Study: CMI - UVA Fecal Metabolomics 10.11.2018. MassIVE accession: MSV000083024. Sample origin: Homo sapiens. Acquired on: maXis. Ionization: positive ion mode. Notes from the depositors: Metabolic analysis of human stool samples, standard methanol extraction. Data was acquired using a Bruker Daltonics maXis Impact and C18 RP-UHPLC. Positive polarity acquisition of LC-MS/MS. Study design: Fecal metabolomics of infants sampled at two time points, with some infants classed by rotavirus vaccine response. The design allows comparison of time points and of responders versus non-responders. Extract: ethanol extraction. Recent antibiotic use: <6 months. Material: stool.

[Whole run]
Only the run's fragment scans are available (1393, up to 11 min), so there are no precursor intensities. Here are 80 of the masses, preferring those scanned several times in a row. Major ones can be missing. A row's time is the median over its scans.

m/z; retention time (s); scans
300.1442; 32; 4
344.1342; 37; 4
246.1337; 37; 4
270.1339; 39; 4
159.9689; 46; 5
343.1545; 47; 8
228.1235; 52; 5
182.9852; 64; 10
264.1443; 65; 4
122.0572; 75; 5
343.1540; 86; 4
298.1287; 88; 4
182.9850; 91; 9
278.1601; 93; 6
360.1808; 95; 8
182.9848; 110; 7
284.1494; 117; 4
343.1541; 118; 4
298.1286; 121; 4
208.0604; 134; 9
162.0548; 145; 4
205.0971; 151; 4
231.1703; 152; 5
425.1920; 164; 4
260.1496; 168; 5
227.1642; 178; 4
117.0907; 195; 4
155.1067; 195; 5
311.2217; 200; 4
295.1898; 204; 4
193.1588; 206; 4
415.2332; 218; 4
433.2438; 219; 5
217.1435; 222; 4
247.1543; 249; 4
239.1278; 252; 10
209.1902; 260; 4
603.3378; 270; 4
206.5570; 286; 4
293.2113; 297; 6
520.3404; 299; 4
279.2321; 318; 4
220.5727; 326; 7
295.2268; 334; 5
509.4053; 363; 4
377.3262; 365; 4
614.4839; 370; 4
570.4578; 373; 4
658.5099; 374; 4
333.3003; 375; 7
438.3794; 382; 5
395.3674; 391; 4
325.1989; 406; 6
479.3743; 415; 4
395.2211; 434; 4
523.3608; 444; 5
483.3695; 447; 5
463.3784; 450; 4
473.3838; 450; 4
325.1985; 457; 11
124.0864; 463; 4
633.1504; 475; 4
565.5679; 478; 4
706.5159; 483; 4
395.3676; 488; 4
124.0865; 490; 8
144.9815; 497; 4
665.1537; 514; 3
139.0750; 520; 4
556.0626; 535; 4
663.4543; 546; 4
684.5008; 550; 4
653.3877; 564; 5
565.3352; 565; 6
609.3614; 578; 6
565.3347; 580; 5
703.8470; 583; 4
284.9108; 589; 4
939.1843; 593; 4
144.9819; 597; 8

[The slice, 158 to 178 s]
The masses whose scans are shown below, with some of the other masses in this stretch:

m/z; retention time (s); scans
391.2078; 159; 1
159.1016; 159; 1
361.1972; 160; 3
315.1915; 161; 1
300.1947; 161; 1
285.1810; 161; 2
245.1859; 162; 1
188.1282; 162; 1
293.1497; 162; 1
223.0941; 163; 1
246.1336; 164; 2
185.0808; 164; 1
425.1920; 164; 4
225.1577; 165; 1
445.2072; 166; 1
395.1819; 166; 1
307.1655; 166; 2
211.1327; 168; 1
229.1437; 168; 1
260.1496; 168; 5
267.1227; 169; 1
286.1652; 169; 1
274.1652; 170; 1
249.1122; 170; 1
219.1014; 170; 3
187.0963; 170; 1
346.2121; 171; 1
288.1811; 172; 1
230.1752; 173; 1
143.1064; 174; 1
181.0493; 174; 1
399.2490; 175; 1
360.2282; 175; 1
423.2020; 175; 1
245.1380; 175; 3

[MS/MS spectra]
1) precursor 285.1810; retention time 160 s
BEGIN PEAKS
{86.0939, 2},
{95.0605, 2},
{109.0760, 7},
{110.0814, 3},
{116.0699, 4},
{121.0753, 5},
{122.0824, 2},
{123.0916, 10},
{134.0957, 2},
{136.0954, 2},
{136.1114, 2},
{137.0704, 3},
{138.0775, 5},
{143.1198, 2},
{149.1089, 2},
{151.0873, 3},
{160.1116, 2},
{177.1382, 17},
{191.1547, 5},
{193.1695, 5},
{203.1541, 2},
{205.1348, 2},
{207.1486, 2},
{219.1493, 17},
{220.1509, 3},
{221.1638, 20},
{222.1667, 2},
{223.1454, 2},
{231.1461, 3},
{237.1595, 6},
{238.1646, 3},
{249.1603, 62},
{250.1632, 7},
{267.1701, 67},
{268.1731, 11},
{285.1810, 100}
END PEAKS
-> Likely formula C14H24N2O4 ([M+H]+, ion C14H25N2O4+). Confidence 0.88.
Peak assignments:
  285.1810 = C14H25N2O4+ (precursor)
  267.1701 = C14H23N2O3+
  249.1603 = C14H21N2O2+
  237.1595 = C13H21N2O2+
  221.1638 = C13H21N2O+
  219.1493 = C13H19N2O+
  193.1695 = C12H21N2+
  191.1547 = C12H19N2+
  177.1382 = C11H17N2+
  151.0873 = C8H11N2O+
  137.0704 = C7H9N2O+
  123.0916 = C7H11N2+
  121.0753 = C7H9N2+
  116.0699 = C5H10NO2+
  109.0760 = C6H9N2+

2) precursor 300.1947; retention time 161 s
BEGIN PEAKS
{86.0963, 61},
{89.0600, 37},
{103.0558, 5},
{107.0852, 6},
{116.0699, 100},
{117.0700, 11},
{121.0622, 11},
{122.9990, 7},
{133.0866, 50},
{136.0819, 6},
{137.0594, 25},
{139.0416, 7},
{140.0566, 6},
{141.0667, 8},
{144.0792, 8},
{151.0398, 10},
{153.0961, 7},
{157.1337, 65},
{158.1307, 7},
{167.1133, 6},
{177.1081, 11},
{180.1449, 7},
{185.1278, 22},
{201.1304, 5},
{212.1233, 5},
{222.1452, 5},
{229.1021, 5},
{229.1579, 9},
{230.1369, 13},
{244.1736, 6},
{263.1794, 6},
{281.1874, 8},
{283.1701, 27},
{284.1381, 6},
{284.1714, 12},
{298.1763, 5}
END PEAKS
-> Likely formula C14H25N3O4 ([M+H]+, ion C14H26N3O4+). Confidence 0.93. Likely class: Carboxylic acids and derivatives.
Chance of each structure for C14H25N3O4 [M+H]+:
  Ala-Ile-Pro, CCC(C)C(NC(=O)C(C)N)C(=O)N1CCCC1C(=O)O, p=0.07
  Leu-Ala-Pro, CC(C)CC(N)C(=O)NC(C)C(=O)N1CCCC1C(=O)O, p=0.07
  Ala-Leu-Pro, CC(C)CC(NC(=O)C(C)N)C(=O)N1CCCC1C(=O)O, p=0.03
  Ile-Ala-Pro, CCC(C)C(N)C(=O)NC(C)C(=O)N1CCCC1C(=O)O, p=0.03
  something else, p=0.80
Peak assignments:
  230.1369 = C11H20NO4+
  222.1452 = C8H20N3O4+
  185.1278 = C9H17N2O2+
  157.1337 = C8H17N2O+
  151.0398 = C8H7O3+
  141.0667 = C6H9N2O2+
  137.0594 = C8H9O2+
  121.0622 = C6H7N3+•
  117.0700 = C9H9+
  116.0699 = C5H10NO2+
  107.0852 = C8H11+
  86.0963 = C5H12N+

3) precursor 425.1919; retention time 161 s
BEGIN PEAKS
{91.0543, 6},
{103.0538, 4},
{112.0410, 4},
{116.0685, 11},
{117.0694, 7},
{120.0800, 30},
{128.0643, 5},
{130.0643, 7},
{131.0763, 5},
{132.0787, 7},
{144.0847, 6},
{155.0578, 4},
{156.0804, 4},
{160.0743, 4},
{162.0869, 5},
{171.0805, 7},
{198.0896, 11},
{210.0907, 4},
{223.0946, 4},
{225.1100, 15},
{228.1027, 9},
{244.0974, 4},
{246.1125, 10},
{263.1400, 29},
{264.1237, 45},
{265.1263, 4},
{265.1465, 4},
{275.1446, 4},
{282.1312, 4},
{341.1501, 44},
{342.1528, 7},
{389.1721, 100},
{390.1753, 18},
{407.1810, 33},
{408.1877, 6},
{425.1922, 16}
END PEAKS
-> Likely formula C20H28N2O8 ([M+H]+, ion C20H29N2O8+). Confidence 0.96. Likely class: Carboxylic acids and derivatives.
Chance of each structure for C20H28N2O8 [M+H]+:
  O=C(CNC(Cc1ccccc1)C(=O)N1CCCC1C(=O)O)C(O)C(O)C(O)CO (in silico), p=0.11
  O=C(O)C1CCCN1C(=O)C(Cc1ccccc1)NCC1(O)OC(CO)C(O)C1O (in silico), p=0.04
  something else, p=0.85
Peak assignments:
  425.1922 = C20H29N2O8+ (precursor)
  407.1810 = C20H27N2O7+
  389.1721 = C20H25N2O6+
  341.1501 = C19H21N2O4+
  282.1312 = C14H20NO5+
  264.1237 = C14H18NO4+
  263.1400 = C14H19N2O3+
  246.1125 = C14H16NO3+
  244.0974 = C14H14NO3+
  228.1027 = C14H14NO2+
  225.1100 = C12H17O4+
  223.0946 = C12H15O4+
  198.0896 = C13H12NO+
  171.0805 = C12H11O+
  156.0804 = C11H10N+
  130.0643 = C9H8N+
  120.0800 = C8H10N+
  117.0694 = C9H9+
  91.0543 = C7H7+

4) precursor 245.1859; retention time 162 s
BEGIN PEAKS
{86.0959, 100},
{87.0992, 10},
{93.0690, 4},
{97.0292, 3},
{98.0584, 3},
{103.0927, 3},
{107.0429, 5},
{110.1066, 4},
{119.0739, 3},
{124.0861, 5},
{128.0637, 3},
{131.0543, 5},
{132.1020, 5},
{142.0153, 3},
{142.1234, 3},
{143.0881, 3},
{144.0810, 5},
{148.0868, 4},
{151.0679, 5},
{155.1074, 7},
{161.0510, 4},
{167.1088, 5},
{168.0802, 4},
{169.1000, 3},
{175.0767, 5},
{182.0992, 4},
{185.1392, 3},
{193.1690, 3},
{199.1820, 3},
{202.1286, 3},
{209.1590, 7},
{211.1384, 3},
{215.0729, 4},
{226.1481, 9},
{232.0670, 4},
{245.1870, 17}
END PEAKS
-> Likely formula C12H24N2O3 ([M+H]+, ion C12H25N2O3+). Confidence 0.94. Likely class: Carboxylic acids and derivatives.
Chance of each structure for C12H24N2O3 [M+H]+:
  Leucylleucine, CC(C)CC(N)C(=O)NC(CC(C)C)C(=O)O, p=0.17
  H-Leu-Ile-OH, CCC(C)C(NC(=O)C(N)CC(C)C)C(=O)O, p=0.11
  H-Ile-Leu-OH, CCC(C)C(N)C(=O)NC(CC(C)C)C(=O)O, p=0.04
  something else, p=0.68
Peak assignments:
  245.1870 = C12H25N2O3+ (precursor)
  155.1074 = C9H15O2+
  132.1020 = C6H14NO2+
  86.0959 = C5H12N+

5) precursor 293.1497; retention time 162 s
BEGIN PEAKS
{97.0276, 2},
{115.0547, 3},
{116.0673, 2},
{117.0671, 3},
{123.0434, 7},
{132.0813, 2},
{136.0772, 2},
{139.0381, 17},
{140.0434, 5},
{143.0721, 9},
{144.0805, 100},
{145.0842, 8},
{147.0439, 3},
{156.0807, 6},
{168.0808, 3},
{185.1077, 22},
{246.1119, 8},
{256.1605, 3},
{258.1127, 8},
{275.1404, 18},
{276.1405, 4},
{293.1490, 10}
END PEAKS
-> Likely formula C15H20N2O4 ([M+H]+, ion C15H21N2O4+). Confidence 0.86.
Peak assignments:
  293.1490 = C15H21N2O4+ (precursor)
  275.1404 = C15H19N2O3+
  258.1127 = C15H16NO3+
  246.1119 = C14H16NO3+
  185.1077 = C12H13N2+
  156.0807 = C11H10N+
  144.0805 = C10H10N+
  139.0381 = C7H7O3+
  123.0434 = C7H7O2+

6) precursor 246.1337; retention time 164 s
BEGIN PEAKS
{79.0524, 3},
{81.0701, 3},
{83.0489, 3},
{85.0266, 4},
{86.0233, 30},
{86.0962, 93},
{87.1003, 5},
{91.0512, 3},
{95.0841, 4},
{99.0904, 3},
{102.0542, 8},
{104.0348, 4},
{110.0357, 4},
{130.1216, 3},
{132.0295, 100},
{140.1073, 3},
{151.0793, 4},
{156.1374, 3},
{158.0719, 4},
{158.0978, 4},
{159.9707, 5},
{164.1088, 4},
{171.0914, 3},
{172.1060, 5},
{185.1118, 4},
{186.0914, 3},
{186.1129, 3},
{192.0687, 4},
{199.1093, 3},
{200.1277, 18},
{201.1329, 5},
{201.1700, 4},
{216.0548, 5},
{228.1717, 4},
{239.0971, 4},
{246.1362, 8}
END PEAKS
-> Likely formula C11H19NO5 ([M+H]+, ion C11H20NO5+). Confidence 0.93. Likely class: Carboxylic acids and derivatives.
Chance of each structure for C11H19NO5 [M+H]+:
  CCCCCC(=O)CC(NCC(=O)O)C(=O)O (in silico), p=0.20
  something else, p=0.80
Peak assignments:
  200.1277 = C10H18NO3+
  132.0295 = C4H6NO4+
  104.0348 = C3H6NO3+
  102.0542 = C4H8NO2+
  95.0841 = C7H11+
  86.0962 = C5H12N+
  86.0233 = C3H4NO2+

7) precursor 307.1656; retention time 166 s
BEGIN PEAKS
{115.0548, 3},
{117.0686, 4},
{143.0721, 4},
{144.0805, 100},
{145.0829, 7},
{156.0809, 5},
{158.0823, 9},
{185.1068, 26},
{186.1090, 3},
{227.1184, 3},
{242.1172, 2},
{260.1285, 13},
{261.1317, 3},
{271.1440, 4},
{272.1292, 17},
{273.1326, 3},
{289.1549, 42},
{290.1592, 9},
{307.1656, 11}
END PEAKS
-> Likely formula C16H22N2O4 ([M+H]+, ion C16H23N2O4+). Confidence 0.98.
Peak assignments:
  307.1656 = C16H23N2O4+ (precursor)
  289.1549 = C16H21N2O3+
  272.1292 = C16H18NO3+
  260.1285 = C15H18NO3+
  185.1068 = C12H13N2+
  156.0809 = C11H10N+
  144.0805 = C10H10N+

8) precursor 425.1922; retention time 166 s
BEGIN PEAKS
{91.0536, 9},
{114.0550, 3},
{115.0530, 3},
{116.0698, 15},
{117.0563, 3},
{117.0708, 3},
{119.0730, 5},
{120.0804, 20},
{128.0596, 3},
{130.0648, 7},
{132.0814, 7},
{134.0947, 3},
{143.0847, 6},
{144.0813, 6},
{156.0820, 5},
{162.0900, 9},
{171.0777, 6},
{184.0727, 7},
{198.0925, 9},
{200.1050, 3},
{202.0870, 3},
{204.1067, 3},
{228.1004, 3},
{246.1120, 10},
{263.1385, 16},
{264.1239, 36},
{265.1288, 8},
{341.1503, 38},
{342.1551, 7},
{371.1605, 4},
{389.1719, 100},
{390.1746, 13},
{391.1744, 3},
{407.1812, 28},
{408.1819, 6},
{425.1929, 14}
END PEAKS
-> Likely formula C20H28N2O8 ([M+H]+, ion C20H29N2O8+). Confidence 0.97. Likely class: Carboxylic acids and derivatives.
Chance of each structure for C20H28N2O8 [M+H]+:
  O=C(CNC(Cc1ccccc1)C(=O)N1CCCC1C(=O)O)C(O)C(O)C(O)CO (in silico), p=0.19
  O=C(O)C1CCCN1C(=O)C(Cc1ccccc1)NCC1(O)OC(CO)C(O)C1O (in silico), p=0.04
  something else, p=0.77
Peak assignments:
  425.1929 = C20H29N2O8+ (precursor)
  407.1812 = C20H27N2O7+
  389.1719 = C20H25N2O6+
  341.1503 = C19H21N2O4+
  264.1239 = C14H18NO4+
  263.1385 = C14H19N2O3+
  246.1120 = C14H16NO3+
  198.0925 = C13H12NO+
  162.0900 = C10H12NO+
  144.0813 = C10H10N+
  143.0847 = C11H11+
  132.0814 = C9H10N+
  130.0648 = C9H8N+
  120.0804 = C8H10N+
  116.0698 = C5H10NO2+
  91.0536 = C7H7+

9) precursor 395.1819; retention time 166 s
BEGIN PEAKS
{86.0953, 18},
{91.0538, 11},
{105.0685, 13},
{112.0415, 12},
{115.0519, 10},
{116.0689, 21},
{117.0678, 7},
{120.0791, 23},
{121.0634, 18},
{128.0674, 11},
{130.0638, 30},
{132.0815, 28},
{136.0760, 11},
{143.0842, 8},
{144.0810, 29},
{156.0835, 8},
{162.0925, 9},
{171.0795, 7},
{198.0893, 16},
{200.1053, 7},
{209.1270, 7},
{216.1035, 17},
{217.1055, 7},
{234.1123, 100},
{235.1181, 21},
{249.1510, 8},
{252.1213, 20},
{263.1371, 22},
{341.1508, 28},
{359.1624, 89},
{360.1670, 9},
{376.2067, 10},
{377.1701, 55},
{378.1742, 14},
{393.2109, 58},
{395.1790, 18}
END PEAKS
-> Likely formula C19H26N2O7 ([M+H]+, ion C19H27N2O7+). Confidence 0.90. Likely class: Carboxylic acids and derivatives.
Peak assignments:
  395.1790 = C19H27N2O7+ (precursor)
  377.1701 = C19H25N2O6+
  341.1508 = C19H21N2O4+
  263.1371 = C14H19N2O3+
  252.1213 = C13H18NO4+
  234.1123 = C13H16NO3+
  209.1270 = C11H17N2O2+
  200.1053 = C13H14NO+
  198.0893 = C10H14O4+•
  171.0795 = C12H11O+
  144.0810 = C10H10N+
  143.0842 = C11H11+
  136.0760 = C8H10NO+
  132.0815 = C9H10N+
  130.0638 = C9H8N+
  121.0634 = C8H9O+
  105.0685 = C8H9+
  91.0538 = C7H7+
  86.0953 = C5H12N+

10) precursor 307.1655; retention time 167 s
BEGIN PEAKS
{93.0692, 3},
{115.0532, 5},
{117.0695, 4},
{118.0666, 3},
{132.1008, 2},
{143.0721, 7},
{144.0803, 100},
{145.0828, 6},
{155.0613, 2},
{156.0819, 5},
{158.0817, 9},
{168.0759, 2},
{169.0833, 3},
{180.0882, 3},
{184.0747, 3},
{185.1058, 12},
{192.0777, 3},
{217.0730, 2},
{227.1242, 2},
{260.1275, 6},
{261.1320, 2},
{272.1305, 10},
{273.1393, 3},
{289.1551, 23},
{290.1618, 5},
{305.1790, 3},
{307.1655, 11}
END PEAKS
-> Likely formula C16H22N2O4 ([M+H]+, ion C16H23N2O4+). Confidence 0.95.
Peak assignments:
  307.1655 = C16H23N2O4+ (precursor)
  289.1551 = C16H21N2O3+
  260.1275 = C15H18NO3+
  185.1058 = C12H13N2+
  158.0817 = C7H12NO3+
  144.0803 = C10H10N+
  117.0695 = C9H9+
  115.0532 = C9H7+

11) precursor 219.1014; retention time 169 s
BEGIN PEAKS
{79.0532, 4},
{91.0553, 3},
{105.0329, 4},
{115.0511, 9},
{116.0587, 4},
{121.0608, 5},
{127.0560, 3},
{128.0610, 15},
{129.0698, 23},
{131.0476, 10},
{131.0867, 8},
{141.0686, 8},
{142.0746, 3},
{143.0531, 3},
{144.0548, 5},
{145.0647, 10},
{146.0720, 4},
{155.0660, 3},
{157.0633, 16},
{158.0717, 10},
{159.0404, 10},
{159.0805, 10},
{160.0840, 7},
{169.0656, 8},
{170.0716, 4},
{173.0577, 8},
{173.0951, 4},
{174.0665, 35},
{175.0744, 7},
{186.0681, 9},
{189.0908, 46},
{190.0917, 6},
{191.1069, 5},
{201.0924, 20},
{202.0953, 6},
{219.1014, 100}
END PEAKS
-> Ion formula C13H15O3+; adduct and structure open. Confidence 1.00.
Peak assignments:
  219.1014 = C13H15O3+ (precursor)
  191.1069 = C12H15O2+
  189.0908 = C12H13O2+
  186.0681 = C12H10O2+•
  175.0744 = C11H11O2+
  174.0665 = C11H10O2+•
  173.0951 = C12H13O+
  169.0656 = C12H9O+
  159.0805 = C11H11O+
  158.0717 = C11H10O+•
  157.0633 = C11H9O+
  145.0647 = C10H9O+
  141.0686 = C11H9+
  131.0476 = C9H7O+
  129.0698 = C10H9+
  128.0610 = C10H8+•
  105.0329 = C7H5O+
  79.0532 = C6H7+

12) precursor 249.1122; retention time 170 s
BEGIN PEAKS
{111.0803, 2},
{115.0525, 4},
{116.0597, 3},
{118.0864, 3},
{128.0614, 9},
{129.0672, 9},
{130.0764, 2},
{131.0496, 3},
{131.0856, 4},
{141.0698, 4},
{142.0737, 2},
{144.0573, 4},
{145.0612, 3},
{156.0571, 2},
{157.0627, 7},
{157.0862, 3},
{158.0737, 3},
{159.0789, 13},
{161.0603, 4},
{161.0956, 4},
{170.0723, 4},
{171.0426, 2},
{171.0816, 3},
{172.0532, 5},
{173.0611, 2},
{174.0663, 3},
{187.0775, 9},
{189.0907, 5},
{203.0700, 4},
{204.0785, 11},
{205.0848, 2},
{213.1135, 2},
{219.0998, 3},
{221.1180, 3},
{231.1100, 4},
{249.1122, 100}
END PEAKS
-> Ion formula C14H17O4+; adduct and structure open. Confidence 1.00.
Peak assignments:
  249.1122 = C14H17O4+ (precursor)
  221.1180 = C13H17O3+
  219.0998 = C13H15O3+
  204.0785 = C12H12O3+•
  203.0700 = C12H11O3+
  189.0907 = C12H13O2+
  174.0663 = C11H10O2+•
  171.0426 = C11H7O2+
  170.0723 = C12H10O+•
  161.0956 = C11H13O+
  161.0603 = C10H9O2+
  159.0789 = C11H11O+
  157.0862 = C8H13O3+
  156.0571 = C11H8O+•
  144.0573 = C10H8O+•
  141.0698 = C11H9+
  131.0856 = C10H11+
  131.0496 = C9H7O+
  130.0764 = C10H10+•
  128.0614 = C10H8+•
  111.0803 = C7H11O+

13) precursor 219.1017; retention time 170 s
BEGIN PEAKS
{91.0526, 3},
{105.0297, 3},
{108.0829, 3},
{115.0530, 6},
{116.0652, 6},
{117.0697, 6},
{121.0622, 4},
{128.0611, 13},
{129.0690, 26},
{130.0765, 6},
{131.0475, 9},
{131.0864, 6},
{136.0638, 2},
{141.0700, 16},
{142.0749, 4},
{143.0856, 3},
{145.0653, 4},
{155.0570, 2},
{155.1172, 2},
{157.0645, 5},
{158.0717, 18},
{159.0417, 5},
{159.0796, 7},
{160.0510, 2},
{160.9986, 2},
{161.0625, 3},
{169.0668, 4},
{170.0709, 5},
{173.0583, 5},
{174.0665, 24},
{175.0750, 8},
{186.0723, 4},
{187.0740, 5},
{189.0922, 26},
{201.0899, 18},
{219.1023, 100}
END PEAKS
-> Ion formula C13H15O3+; adduct and structure open. Confidence 1.00.
Peak assignments:
  219.1023 = C13H15O3+ (precursor)
  201.0899 = C13H13O2+
  187.0740 = C12H11O2+
  175.0750 = C11H11O2+
  174.0665 = C11H10O2+•
  173.0583 = C11H9O2+
  159.0796 = C11H11O+
  158.0717 = C11H10O+•
  157.0645 = C11H9O+
  145.0653 = C10H9O+
  143.0856 = C11H11+
  141.0700 = C11H9+
  131.0864 = C10H11+
  130.0765 = C10H10+•
  129.0690 = C10H9+
  128.0611 = C10H8+•
  117.0697 = C9H9+
  115.0530 = C9H7+

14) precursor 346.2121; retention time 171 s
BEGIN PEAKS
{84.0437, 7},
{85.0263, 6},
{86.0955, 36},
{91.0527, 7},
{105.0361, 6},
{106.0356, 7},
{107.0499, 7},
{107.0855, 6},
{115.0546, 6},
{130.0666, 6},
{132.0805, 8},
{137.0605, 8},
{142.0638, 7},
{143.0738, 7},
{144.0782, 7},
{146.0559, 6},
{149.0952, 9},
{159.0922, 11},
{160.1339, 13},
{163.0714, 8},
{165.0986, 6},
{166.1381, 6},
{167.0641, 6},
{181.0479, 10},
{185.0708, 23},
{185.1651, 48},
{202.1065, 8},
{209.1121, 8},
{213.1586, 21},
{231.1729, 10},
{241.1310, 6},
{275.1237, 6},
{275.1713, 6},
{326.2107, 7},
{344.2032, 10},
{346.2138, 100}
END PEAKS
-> Likely formula C19H27N3O3 ([M+H]+, ion C19H28N3O3+). This scan alone may not settle the call. Confidence 0.74.
Peak assignments:
  346.2138 = C19H28N3O3+ (precursor)
  231.1729 = C16H23O+
  213.1586 = C11H21N2O2+
  185.1651 = C10H21N2O+
  185.0708 = C11H9N2O+
  181.0479 = C7H7N3O3+•
  160.1339 = C8H18NO2+
  159.0922 = C10H11N2+
  149.0952 = C10H13O+
  146.0559 = C4H8N3O3+
  143.0738 = C10H9N+•
  142.0638 = C10H8N+
  137.0605 = C8H9O2+
  132.0805 = C9H10N+
  115.0546 = C9H7+
  107.0855 = C8H11+
  107.0499 = C7H7O+
  86.0955 = C5H12N+
  84.0437 = C4H6NO+

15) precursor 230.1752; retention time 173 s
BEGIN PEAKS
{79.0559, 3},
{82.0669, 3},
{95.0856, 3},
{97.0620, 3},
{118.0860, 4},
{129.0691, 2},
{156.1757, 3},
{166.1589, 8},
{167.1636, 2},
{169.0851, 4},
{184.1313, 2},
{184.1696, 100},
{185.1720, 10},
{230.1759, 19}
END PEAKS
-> Likely formula C12H23NO3 ([M+H]+, ion C12H24NO3+). Confidence 0.95. Likely class: Carboxylic acids and derivatives.
Peak assignments:
  230.1759 = C12H24NO3+ (precursor)
  184.1696 = C11H22NO+
  166.1589 = C11H20N+

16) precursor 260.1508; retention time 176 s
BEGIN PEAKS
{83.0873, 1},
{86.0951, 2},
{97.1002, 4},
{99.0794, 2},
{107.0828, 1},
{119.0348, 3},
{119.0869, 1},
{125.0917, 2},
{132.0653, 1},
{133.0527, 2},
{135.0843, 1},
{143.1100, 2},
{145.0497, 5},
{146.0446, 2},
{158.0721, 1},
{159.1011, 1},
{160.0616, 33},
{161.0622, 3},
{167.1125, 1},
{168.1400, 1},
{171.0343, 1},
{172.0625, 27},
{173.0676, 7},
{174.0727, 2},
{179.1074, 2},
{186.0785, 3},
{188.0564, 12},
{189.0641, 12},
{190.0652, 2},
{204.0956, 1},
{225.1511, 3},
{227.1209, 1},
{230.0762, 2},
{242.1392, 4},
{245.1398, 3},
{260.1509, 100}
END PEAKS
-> Tentative: 1,N6-Hydroxy-epoxyoctenal-adenine (C13H17N5O, [M+H]+), CCCCCC(O)c1cnc2c3nc[nH]c3ncn12, or a close isomer. Class: Organoheterocyclic compounds / Imidazopyrimidines.
Peak assignments:
  260.1509 = C13H18N5O+ (precursor)
  189.0641 = C8H7N5O+•
  188.0564 = C8H6N5O+
  160.0616 = C7H6N5+
  145.0497 = C7H5N4+
  119.0348 = C5H3N4+

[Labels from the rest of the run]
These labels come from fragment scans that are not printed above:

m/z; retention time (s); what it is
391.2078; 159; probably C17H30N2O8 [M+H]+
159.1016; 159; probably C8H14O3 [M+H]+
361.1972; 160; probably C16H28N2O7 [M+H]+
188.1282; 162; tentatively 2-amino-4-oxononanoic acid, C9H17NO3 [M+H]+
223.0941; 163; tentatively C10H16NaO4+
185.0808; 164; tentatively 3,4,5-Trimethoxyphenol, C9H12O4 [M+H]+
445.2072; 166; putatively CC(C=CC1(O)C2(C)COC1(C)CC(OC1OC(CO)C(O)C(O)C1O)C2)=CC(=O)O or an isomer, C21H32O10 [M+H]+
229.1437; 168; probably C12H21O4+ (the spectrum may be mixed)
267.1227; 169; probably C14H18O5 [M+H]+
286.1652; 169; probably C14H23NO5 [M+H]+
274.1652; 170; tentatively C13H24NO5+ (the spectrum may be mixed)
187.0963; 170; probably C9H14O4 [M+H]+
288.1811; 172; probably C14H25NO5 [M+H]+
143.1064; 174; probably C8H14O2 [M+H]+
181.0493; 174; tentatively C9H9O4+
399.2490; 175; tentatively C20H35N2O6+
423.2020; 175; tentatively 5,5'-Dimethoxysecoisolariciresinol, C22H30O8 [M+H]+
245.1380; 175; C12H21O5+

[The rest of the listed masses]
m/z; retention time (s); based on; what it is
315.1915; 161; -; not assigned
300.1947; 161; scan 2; probably C14H25N3O4 [M+H]+
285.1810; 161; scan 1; probably C14H24N2O4 [M+H]+
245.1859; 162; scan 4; probably C12H24N2O3 [M+H]+
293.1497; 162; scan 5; probably C15H20N2O4 [M+H]+
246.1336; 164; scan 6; probably C11H19NO5 [M+H]+
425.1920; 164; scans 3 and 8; probably C20H28N2O8 [M+H]+
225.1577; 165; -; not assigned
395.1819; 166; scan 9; probably C19H26N2O7 [M+H]+
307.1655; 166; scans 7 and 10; probably C16H22N2O4 [M+H]+
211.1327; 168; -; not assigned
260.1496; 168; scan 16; tentatively 1,N6-Hydroxy-epoxyoctenal-adenine or an isomer, C13H17N5O [M+H]+
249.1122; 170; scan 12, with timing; probably [M+H-H2O]+ of the molecule that gives 267.1227 (C14H18O5)
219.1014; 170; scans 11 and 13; C13H15O3+
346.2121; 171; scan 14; probably C19H27N3O3 [M+H]+
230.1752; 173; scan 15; probably C12H23NO3 [M+H]+
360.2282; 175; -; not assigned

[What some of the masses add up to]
- At 169 s, 2 masses probably come from one molecule, C14H18O5: 267.1227 [M+H]+ and 249.1122 [M+H-H2O]+.